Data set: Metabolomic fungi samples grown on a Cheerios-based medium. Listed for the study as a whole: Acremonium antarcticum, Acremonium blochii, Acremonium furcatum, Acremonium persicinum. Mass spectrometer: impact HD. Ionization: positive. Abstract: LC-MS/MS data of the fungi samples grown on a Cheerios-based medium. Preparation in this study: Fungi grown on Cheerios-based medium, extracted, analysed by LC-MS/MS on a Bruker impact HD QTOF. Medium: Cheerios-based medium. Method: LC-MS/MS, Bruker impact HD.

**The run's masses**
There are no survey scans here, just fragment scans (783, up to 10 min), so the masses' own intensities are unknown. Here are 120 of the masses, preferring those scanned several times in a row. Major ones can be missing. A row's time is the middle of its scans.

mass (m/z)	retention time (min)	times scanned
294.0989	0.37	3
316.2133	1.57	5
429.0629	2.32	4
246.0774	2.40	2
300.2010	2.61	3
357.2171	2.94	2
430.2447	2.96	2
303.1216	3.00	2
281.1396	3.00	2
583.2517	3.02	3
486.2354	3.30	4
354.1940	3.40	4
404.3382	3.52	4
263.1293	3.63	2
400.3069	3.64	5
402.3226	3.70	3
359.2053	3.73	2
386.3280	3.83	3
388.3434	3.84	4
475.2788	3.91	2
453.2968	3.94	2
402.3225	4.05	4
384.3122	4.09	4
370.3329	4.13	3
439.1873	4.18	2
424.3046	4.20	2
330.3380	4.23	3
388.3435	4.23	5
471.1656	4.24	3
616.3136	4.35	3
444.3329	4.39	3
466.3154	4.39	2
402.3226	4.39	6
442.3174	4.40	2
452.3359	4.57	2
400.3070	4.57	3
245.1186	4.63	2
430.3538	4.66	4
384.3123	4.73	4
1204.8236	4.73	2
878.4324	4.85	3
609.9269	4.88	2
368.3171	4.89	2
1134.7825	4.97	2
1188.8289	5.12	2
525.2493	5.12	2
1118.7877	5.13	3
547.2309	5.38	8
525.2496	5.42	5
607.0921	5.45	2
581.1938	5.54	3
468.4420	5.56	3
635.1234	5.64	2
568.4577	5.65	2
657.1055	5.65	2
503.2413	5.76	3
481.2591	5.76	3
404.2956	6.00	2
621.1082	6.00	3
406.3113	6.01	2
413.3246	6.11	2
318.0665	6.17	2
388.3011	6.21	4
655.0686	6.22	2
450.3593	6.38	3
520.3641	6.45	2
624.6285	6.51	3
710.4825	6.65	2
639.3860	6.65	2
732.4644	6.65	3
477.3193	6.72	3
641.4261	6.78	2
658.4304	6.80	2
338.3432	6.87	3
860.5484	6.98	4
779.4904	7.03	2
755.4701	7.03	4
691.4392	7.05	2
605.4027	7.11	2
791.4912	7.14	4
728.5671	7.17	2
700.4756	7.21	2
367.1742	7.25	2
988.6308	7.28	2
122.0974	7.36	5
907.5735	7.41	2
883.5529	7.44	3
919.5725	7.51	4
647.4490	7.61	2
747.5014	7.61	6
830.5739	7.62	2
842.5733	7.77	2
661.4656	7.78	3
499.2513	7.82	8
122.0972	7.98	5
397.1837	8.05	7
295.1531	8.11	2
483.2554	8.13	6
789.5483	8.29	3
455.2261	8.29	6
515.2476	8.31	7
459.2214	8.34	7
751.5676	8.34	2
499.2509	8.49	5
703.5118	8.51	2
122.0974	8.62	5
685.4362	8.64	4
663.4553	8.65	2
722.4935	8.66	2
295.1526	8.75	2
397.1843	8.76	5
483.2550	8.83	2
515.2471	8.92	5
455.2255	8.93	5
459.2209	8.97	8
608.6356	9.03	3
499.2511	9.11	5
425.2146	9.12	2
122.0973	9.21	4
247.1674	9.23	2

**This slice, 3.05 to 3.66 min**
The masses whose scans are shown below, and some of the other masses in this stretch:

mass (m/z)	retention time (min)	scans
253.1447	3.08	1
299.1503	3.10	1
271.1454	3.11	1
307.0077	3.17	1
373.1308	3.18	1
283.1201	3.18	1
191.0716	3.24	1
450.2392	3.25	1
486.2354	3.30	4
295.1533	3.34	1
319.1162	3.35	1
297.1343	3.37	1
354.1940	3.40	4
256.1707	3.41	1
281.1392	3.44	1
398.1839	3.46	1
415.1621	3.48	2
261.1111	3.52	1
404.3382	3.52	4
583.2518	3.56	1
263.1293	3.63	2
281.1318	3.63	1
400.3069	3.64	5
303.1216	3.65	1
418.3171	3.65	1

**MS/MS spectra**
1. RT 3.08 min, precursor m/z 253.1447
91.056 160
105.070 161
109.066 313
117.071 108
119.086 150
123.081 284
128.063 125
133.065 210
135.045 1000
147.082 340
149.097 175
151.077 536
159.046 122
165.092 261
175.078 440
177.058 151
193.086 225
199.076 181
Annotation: The ion is C14H21O4+. Estimated probability 1.00.
Peaks: 193.086 = C11H13O3+ (loss of C3H8O); 175.078 = C11H11O2+; 165.092 = C10H13O2+ (loss of C4H8O2); 151.077 = C9H11O2+; 149.097 = C10H13O+; 147.082 = C10H11O+; 135.045 = C8H7O2+; 133.065 = C9H9O+; 128.063 = C10H8+•; 123.081 = C8H11O+; 119.086 = C9H11+; 117.071 = C9H9+; 109.066 = C7H9O+; 105.070 = C8H9+

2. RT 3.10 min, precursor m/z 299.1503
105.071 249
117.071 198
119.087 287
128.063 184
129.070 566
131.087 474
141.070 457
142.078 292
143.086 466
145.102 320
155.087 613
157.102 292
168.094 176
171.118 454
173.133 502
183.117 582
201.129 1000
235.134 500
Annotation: Ion C15H23O6+, likely [M+H]+ of C15H22O6; structure open. Estimated probability 0.94.
Peaks: 235.134 = C14H19O3+ (loss of CH2O2 + H2O); 201.129 = C14H17O+; 183.117 = C14H15+; 173.133 = C13H17+; 171.118 = C13H15+; 168.094 = C13H12+•; 157.102 = C12H13+; 155.087 = C12H11+; 145.102 = C11H13+; 143.086 = C11H11+; 142.078 = C11H10+•; 141.070 = C11H9+; 131.087 = C10H11+; 129.070 = C10H9+; 128.063 = C10H8+•; 119.087 = C9H11+; 117.071 = C9H9+; 105.071 = C8H9+

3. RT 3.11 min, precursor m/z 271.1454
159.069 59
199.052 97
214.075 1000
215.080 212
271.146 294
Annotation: Putatively Quinolactacin A (C16H18N2O2, [M+H]+): CCC(C)C1NC(=O)c2c1n(C)c1ccccc1c2=O. Class: Organoheterocyclic compounds > Quinolines and derivatives.
Peaks: 271.146 = precursor; 214.075 = C12H10N2O2+•; 199.052 = C11H7N2O2+ (loss of C5H12)

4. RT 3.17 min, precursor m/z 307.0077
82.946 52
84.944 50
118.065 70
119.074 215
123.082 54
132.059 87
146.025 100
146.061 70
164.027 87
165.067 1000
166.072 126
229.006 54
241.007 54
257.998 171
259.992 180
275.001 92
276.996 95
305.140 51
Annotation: Tentative formulas, best first: C11H13Cl2N2O2S+ 0.25.

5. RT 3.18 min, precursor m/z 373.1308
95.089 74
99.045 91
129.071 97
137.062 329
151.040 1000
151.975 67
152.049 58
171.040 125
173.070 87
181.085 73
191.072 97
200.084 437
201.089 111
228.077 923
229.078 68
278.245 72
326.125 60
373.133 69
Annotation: Tentatively Alantrypinone, CC12NC(=O)C(CC13C(=O)Nc1ccccc13)n1c2nc2ccccc2c1=O (C21H16N4O3, [M+H]+). Estimated probability 0.51.
Structure candidates for C21H16N4O3 [M+H]+, most likely first: 0.51 Alantrypinone, CC12NC(=O)C(CC13C(=O)Nc1ccccc13)n1c2nc2ccccc2c1=O; 0.49 something else
Peaks: 373.133 = precursor; 200.084 = C11H10N3O+; 191.072 = C11H11O3+; 151.040 = C8H7O3+; 137.062 = C8H9O2+; 129.071 = C10H9+; 99.045 = C5H7O2+

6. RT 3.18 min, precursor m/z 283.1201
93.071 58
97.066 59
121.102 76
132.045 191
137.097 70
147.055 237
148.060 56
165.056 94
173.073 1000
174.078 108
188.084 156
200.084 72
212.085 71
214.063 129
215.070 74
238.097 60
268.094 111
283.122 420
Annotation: Ion C15H15N4O2+, likely [M+H]+ of C15H14N4O2; structure open. Estimated probability 0.90. Class: Diazanaphthalenes.
Peaks: 283.122 = precursor; 214.063 = C11H8N3O2+ (loss of C4H7N); 188.084 = C12H12O2+•; 173.073 = C10H9N2O+; 132.045 = C8H6NO+; 97.066 = C6H9O+; 93.071 = C7H9+

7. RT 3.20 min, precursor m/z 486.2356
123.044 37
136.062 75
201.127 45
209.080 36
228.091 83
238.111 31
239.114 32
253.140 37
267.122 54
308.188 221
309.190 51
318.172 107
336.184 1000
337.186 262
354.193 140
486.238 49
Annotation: Best ion formula, uncertain: C23H36NO10+. Estimated probability 0.87.
Peaks: 486.238 = precursor; 354.193 = C18H28NO6+; 336.184 = C18H26NO5+; 318.172 = C18H24NO4+; 308.188 = C17H26NO4+; 136.062 = C4H10NO4+

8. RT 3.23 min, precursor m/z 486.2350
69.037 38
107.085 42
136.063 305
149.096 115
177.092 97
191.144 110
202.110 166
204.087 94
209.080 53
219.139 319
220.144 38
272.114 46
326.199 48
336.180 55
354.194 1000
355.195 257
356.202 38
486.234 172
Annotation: Best ion formula, uncertain: C23H36NO10+. This scan alone may not settle the call. Estimated probability 0.86.
Peaks: 486.234 = precursor; 354.194 = C18H28NO6+; 326.199 = C17H28NO5+; 272.114 = C12H18NO6+; 219.139 = C14H19O2+; 191.144 = C13H19O+; 177.092 = C11H13O2+; 149.096 = C10H13O+

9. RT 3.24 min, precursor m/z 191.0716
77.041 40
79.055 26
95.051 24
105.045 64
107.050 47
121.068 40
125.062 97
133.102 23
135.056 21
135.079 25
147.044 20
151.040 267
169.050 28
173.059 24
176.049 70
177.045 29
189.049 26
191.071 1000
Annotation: Best ion formula, uncertain: C11H11O3+. This scan alone may not settle the call. Estimated probability 0.66.
Structure candidates for C11H10O3 [M+H]+, most likely first: 0.10 7-Hydroxy-3,5-dimethyl-1H-isochromen-1-one, Cc1cc2c(C)cc(O)cc2c(=O)o1; 0.03 4-methoxy-6-methylindene-1,3-dione, COc1cc(C)cc2c1C(=O)CC2=O; 0.87 something else
Peaks: 191.071 = precursor; 176.049 = C10H8O3+•; 151.040 = C8H7O3+ (loss of C3H4); 147.044 = C9H7O2+ (loss of C2H4O); 125.062 = C7H9O2+ (loss of C4H2O); 107.050 = C7H7O+ (loss of C4H4O2); 79.055 = C6H7+

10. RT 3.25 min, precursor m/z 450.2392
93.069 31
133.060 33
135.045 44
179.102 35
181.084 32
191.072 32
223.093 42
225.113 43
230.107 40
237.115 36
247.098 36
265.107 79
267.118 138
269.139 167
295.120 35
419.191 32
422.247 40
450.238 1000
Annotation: Precursor loses CO to 422.247.

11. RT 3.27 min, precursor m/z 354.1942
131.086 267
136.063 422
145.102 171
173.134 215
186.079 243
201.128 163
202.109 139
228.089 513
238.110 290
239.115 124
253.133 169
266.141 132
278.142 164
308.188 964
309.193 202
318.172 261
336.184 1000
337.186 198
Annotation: Best ion formula, uncertain: C19H24N5O2+. Estimated probability 0.63.
Peaks: 336.184 = C19H22N5O+ (loss of H2O); 308.188 = C18H22N5+ (loss of CH2O2); 278.142 = C16H16N5+ (loss of C3H8O2); 266.141 = C15H16N5+ (loss of C4H8O2); 253.133 = C14H15N5+•; 238.110 = C13H12N5+; 228.089 = C11H10N5O+; 201.128 = C12H15N3+•; 186.079 = C9H8N5+; 173.134 = C13H17+; 145.102 = C11H13+; 136.063 = C5H6N5+; 131.086 = C10H11+

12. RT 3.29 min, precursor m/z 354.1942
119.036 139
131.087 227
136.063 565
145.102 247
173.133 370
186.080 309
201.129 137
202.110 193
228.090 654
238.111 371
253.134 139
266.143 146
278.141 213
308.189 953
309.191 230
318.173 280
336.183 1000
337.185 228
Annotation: Best ion formula, uncertain: C19H24N5O2+. Estimated probability 0.63.
Peaks: 336.183 = C19H22N5O+ (loss of H2O); 318.173 = C19H20N5+ (loss of 2 H2O); 308.189 = C18H22N5+ (loss of CH2O2); 278.141 = C16H16N5+ (loss of C3H8O2); 253.134 = C14H15N5+•; 238.111 = C13H12N5+; 228.090 = C11H10N5O+; 202.110 = C10H12N5+; 201.129 = C14H17O+; 186.080 = C11H10N2O+•; 173.133 = C13H17+; 145.102 = C11H13+; 136.063 = C5H6N5+; 131.087 = C10H11+; 119.036 = C5H3N4+

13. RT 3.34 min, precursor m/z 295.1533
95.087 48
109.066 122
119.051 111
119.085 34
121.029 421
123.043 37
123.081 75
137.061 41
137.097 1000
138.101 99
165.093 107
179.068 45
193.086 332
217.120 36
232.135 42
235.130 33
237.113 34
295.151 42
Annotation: Ion C14H24NaO5+, likely [M+Na]+ of C14H24O5; structure open. This ion alone may not settle the call. Estimated probability 0.76.
Peaks: 295.151 = precursor; 179.068 = C8H12NaO3+; 165.093 = C10H13O2+; 137.097 = C9H13O+; 137.061 = C8H9O2+; 123.081 = C8H11O+; 121.029 = C7H5O2+; 109.066 = C7H9O+; 95.087 = C7H11+

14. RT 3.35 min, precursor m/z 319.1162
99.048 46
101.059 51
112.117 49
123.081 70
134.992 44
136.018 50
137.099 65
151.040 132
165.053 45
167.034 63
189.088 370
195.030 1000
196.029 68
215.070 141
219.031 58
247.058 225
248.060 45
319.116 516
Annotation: Best ion formula, uncertain: C15H20NaO6+. Estimated probability 0.59.
Peaks: 319.116 = precursor; 215.070 = C11H12NaO3+; 195.030 = C9H7O5+; 167.034 = C8H7O4+; 165.053 = C7H10NaO3+; 151.040 = C8H7O3+; 123.081 = C8H11O+

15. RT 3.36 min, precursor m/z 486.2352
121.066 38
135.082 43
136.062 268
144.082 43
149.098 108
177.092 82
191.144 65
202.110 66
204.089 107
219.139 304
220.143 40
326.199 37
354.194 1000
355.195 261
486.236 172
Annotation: Best ion formula, uncertain: C23H36NO10+. This scan alone may not settle the call. Estimated probability 0.80.
Peaks: 486.236 = precursor; 354.194 = C18H28NO6+; 219.139 = C14H19O2+; 204.089 = C8H14NO5+; 191.144 = C13H19O+; 177.092 = C11H13O2+; 149.098 = C10H13O+; 144.082 = C10H10N+; 136.062 = C4H10NO4+; 135.082 = C9H11O+

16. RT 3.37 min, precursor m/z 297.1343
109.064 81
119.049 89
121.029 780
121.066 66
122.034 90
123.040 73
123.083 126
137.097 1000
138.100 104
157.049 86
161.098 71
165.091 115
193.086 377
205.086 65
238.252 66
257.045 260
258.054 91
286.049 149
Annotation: Best ion formula, uncertain: C15H21O6+. Estimated probability 0.81.
Peaks: 165.091 = C10H13O2+; 161.098 = C11H13O+; 137.097 = C9H13O+; 121.066 = C8H9O+; 121.029 = C7H5O2+; 119.049 = C8H7O+

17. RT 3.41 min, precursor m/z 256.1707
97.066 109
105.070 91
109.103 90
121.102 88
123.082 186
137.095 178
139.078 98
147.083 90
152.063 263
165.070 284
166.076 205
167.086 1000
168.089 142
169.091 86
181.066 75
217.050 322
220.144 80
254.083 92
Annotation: Best ion formula, uncertain: C17H22NO+. Estimated probability 0.88.
Peaks: 167.086 = C13H11+ (loss of C4H11NO); 152.063 = C12H8+•; 147.083 = C10H11O+; 123.082 = C8H11O+; 121.102 = C9H13+; 109.103 = C8H13+; 105.070 = C8H9+; 97.066 = C6H9O+

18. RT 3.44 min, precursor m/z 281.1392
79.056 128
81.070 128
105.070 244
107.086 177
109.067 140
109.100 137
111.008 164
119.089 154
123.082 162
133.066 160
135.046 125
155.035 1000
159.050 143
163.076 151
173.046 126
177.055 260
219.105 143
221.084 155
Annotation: Ion C15H21O5+, likely [M+H]+ of C15H20O5; structure open. Estimated probability 0.78.
Peaks: 177.055 = C10H9O3+; 173.046 = C7H9O5+; 163.076 = C10H11O2+; 155.035 = C7H7O4+; 135.046 = C8H7O2+; 133.066 = C9H9O+; 123.082 = C8H11O+; 111.008 = C5H3O3+; 107.086 = C8H11+; 105.070 = C8H9+; 81.070 = C6H9+

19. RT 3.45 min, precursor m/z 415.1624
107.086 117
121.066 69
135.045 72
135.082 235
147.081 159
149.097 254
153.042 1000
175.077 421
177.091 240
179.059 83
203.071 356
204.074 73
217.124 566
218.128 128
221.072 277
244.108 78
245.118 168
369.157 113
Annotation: Precursor loses CH2O2 to 369.157. Fragments with one fitting formula: 135.082 C9H11O+, 121.066 C8H9O+, 107.086 C8H11+. Tentative formulas, best first: C20H23N4O6+ 0.43.

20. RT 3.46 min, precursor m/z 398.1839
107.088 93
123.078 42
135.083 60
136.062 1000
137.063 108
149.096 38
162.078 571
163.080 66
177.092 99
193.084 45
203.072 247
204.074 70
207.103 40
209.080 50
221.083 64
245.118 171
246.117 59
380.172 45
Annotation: Ion C20H24N5O4+, likely [M+H]+ of C20H23N5O4; structure open. Estimated probability 0.81.
Peaks: 245.118 = C15H17O3+; 203.072 = C12H11O3+; 177.092 = C11H13O2+; 123.078 = C3H11N2O3+

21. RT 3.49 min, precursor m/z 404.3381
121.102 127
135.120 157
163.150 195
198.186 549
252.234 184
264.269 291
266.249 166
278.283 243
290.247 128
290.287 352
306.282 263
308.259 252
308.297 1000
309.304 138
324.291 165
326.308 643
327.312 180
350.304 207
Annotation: Best ion formula, uncertain: C22H46NO5+. Estimated probability 0.61.
Peaks: 326.308 = C20H40NO2+ (loss of C2H6O3); 324.291 = C20H38NO2+; 308.297 = C20H38NO+; 308.259 = C19H34NO2+; 306.282 = C20H36NO+; 290.287 = C20H36N+; 198.186 = C12H24NO+; 163.150 = C12H19+; 121.102 = C9H13+

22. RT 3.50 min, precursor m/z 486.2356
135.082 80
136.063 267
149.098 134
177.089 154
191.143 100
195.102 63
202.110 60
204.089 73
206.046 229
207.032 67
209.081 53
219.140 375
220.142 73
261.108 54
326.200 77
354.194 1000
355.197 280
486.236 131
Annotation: Precursor loses C5H8O4 to 354.194. Fragments with one fitting formula: 149.098 C10H13O+, 135.082 C9H11O+.

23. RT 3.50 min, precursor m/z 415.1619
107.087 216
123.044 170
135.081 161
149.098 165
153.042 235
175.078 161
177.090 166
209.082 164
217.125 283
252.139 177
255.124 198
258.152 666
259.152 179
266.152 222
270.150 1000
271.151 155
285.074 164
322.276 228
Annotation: Fragments with one fitting formula: 149.098 C10H13O+, 107.087 C8H11+.

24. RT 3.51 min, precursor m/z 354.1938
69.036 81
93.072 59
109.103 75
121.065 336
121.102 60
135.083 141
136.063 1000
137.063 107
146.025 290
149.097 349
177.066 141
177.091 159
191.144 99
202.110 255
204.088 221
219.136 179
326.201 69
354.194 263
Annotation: Fragments with one fitting formula: 121.102 C9H13+, 109.103 C8H13+.

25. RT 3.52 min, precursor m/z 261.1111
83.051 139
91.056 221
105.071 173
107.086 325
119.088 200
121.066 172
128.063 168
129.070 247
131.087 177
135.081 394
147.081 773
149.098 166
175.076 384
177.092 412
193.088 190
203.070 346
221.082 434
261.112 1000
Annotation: Best ion formula, uncertain: C13H18NaO4+. This ion alone may not settle the call. Estimated probability 0.73.
Peaks: 261.112 = precursor; 203.070 = C10H12NaO3+ (loss of C3H6O); 193.088 = C11H13O3+ (loss of C2H5NaO); 177.092 = C11H13O2+ (loss of C2H5NaO2); 175.076 = C11H11O2+; 147.081 = C10H11O+; 135.081 = C9H11O+; 131.087 = C10H11+; 129.070 = C10H9+; 128.063 = C10H8+•; 121.066 = C8H9O+; 107.086 = C8H11+; 105.071 = C8H9+; 91.056 = C7H7+

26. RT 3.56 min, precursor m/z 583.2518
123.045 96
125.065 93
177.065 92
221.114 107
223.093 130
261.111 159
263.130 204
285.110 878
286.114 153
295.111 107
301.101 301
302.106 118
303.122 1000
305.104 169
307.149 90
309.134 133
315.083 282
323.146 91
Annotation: Best ion formula, uncertain: C27H39N2O12+. Estimated probability 0.57.
Peaks: 309.134 = C16H21O6+; 307.149 = C24H19+; 305.104 = C16H17O6+; 303.122 = C12H19N2O7+; 301.101 = C19H13N2O2+; 295.111 = C17H15N2O3+; 285.110 = C12H17N2O6+; 263.130 = C15H19O4+; 261.111 = C10H17N2O6+; 223.093 = C7H15N2O6+; 221.114 = C8H17N2O5+

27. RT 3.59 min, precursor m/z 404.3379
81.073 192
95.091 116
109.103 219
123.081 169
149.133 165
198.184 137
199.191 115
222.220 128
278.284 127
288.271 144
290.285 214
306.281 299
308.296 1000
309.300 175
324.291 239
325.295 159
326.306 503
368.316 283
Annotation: Best ion formula, uncertain: C22H46NO5+.

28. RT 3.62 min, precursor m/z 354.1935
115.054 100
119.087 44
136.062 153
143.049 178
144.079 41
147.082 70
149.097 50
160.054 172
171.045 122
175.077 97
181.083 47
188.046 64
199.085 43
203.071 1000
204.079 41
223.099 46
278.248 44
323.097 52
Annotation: Best ion formula, uncertain: C18H28NO6+. Much of the strong signal is not assigned to this ion.

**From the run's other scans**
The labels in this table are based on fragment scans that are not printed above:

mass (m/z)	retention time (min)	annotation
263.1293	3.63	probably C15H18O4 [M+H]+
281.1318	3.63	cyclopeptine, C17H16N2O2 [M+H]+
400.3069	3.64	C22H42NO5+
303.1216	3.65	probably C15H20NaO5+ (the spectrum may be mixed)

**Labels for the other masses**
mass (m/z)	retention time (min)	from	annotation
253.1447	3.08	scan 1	C14H21O4+
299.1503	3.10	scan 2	probably C15H22O6 [M+H]+
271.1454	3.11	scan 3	putatively Quinolactacin A, C16H18N2O2 [M+H]+
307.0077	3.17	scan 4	unknown
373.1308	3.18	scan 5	tentatively Alantrypinone, C21H16N4O3 [M+H]+
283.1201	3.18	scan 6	probably C15H14N4O2 [M+H]+
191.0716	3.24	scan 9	tentatively C11H11O3+
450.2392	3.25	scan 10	unknown
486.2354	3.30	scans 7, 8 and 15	tentatively C23H36NO10+
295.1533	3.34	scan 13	probably C14H24O5 [M+Na]+
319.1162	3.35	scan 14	tentatively C15H20NaO6+
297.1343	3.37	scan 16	tentatively C15H21O6+
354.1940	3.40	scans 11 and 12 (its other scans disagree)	tentatively C19H24N5O2+
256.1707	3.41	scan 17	tentatively C17H22NO+
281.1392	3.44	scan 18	probably C15H20O5 [M+H]+
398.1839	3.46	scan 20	probably C20H23N5O4 [M+H]+
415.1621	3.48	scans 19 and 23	unknown
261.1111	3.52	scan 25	tentatively C13H18NaO4+
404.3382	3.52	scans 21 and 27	tentatively C22H46NO5+
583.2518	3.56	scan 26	tentatively C27H39N2O12+
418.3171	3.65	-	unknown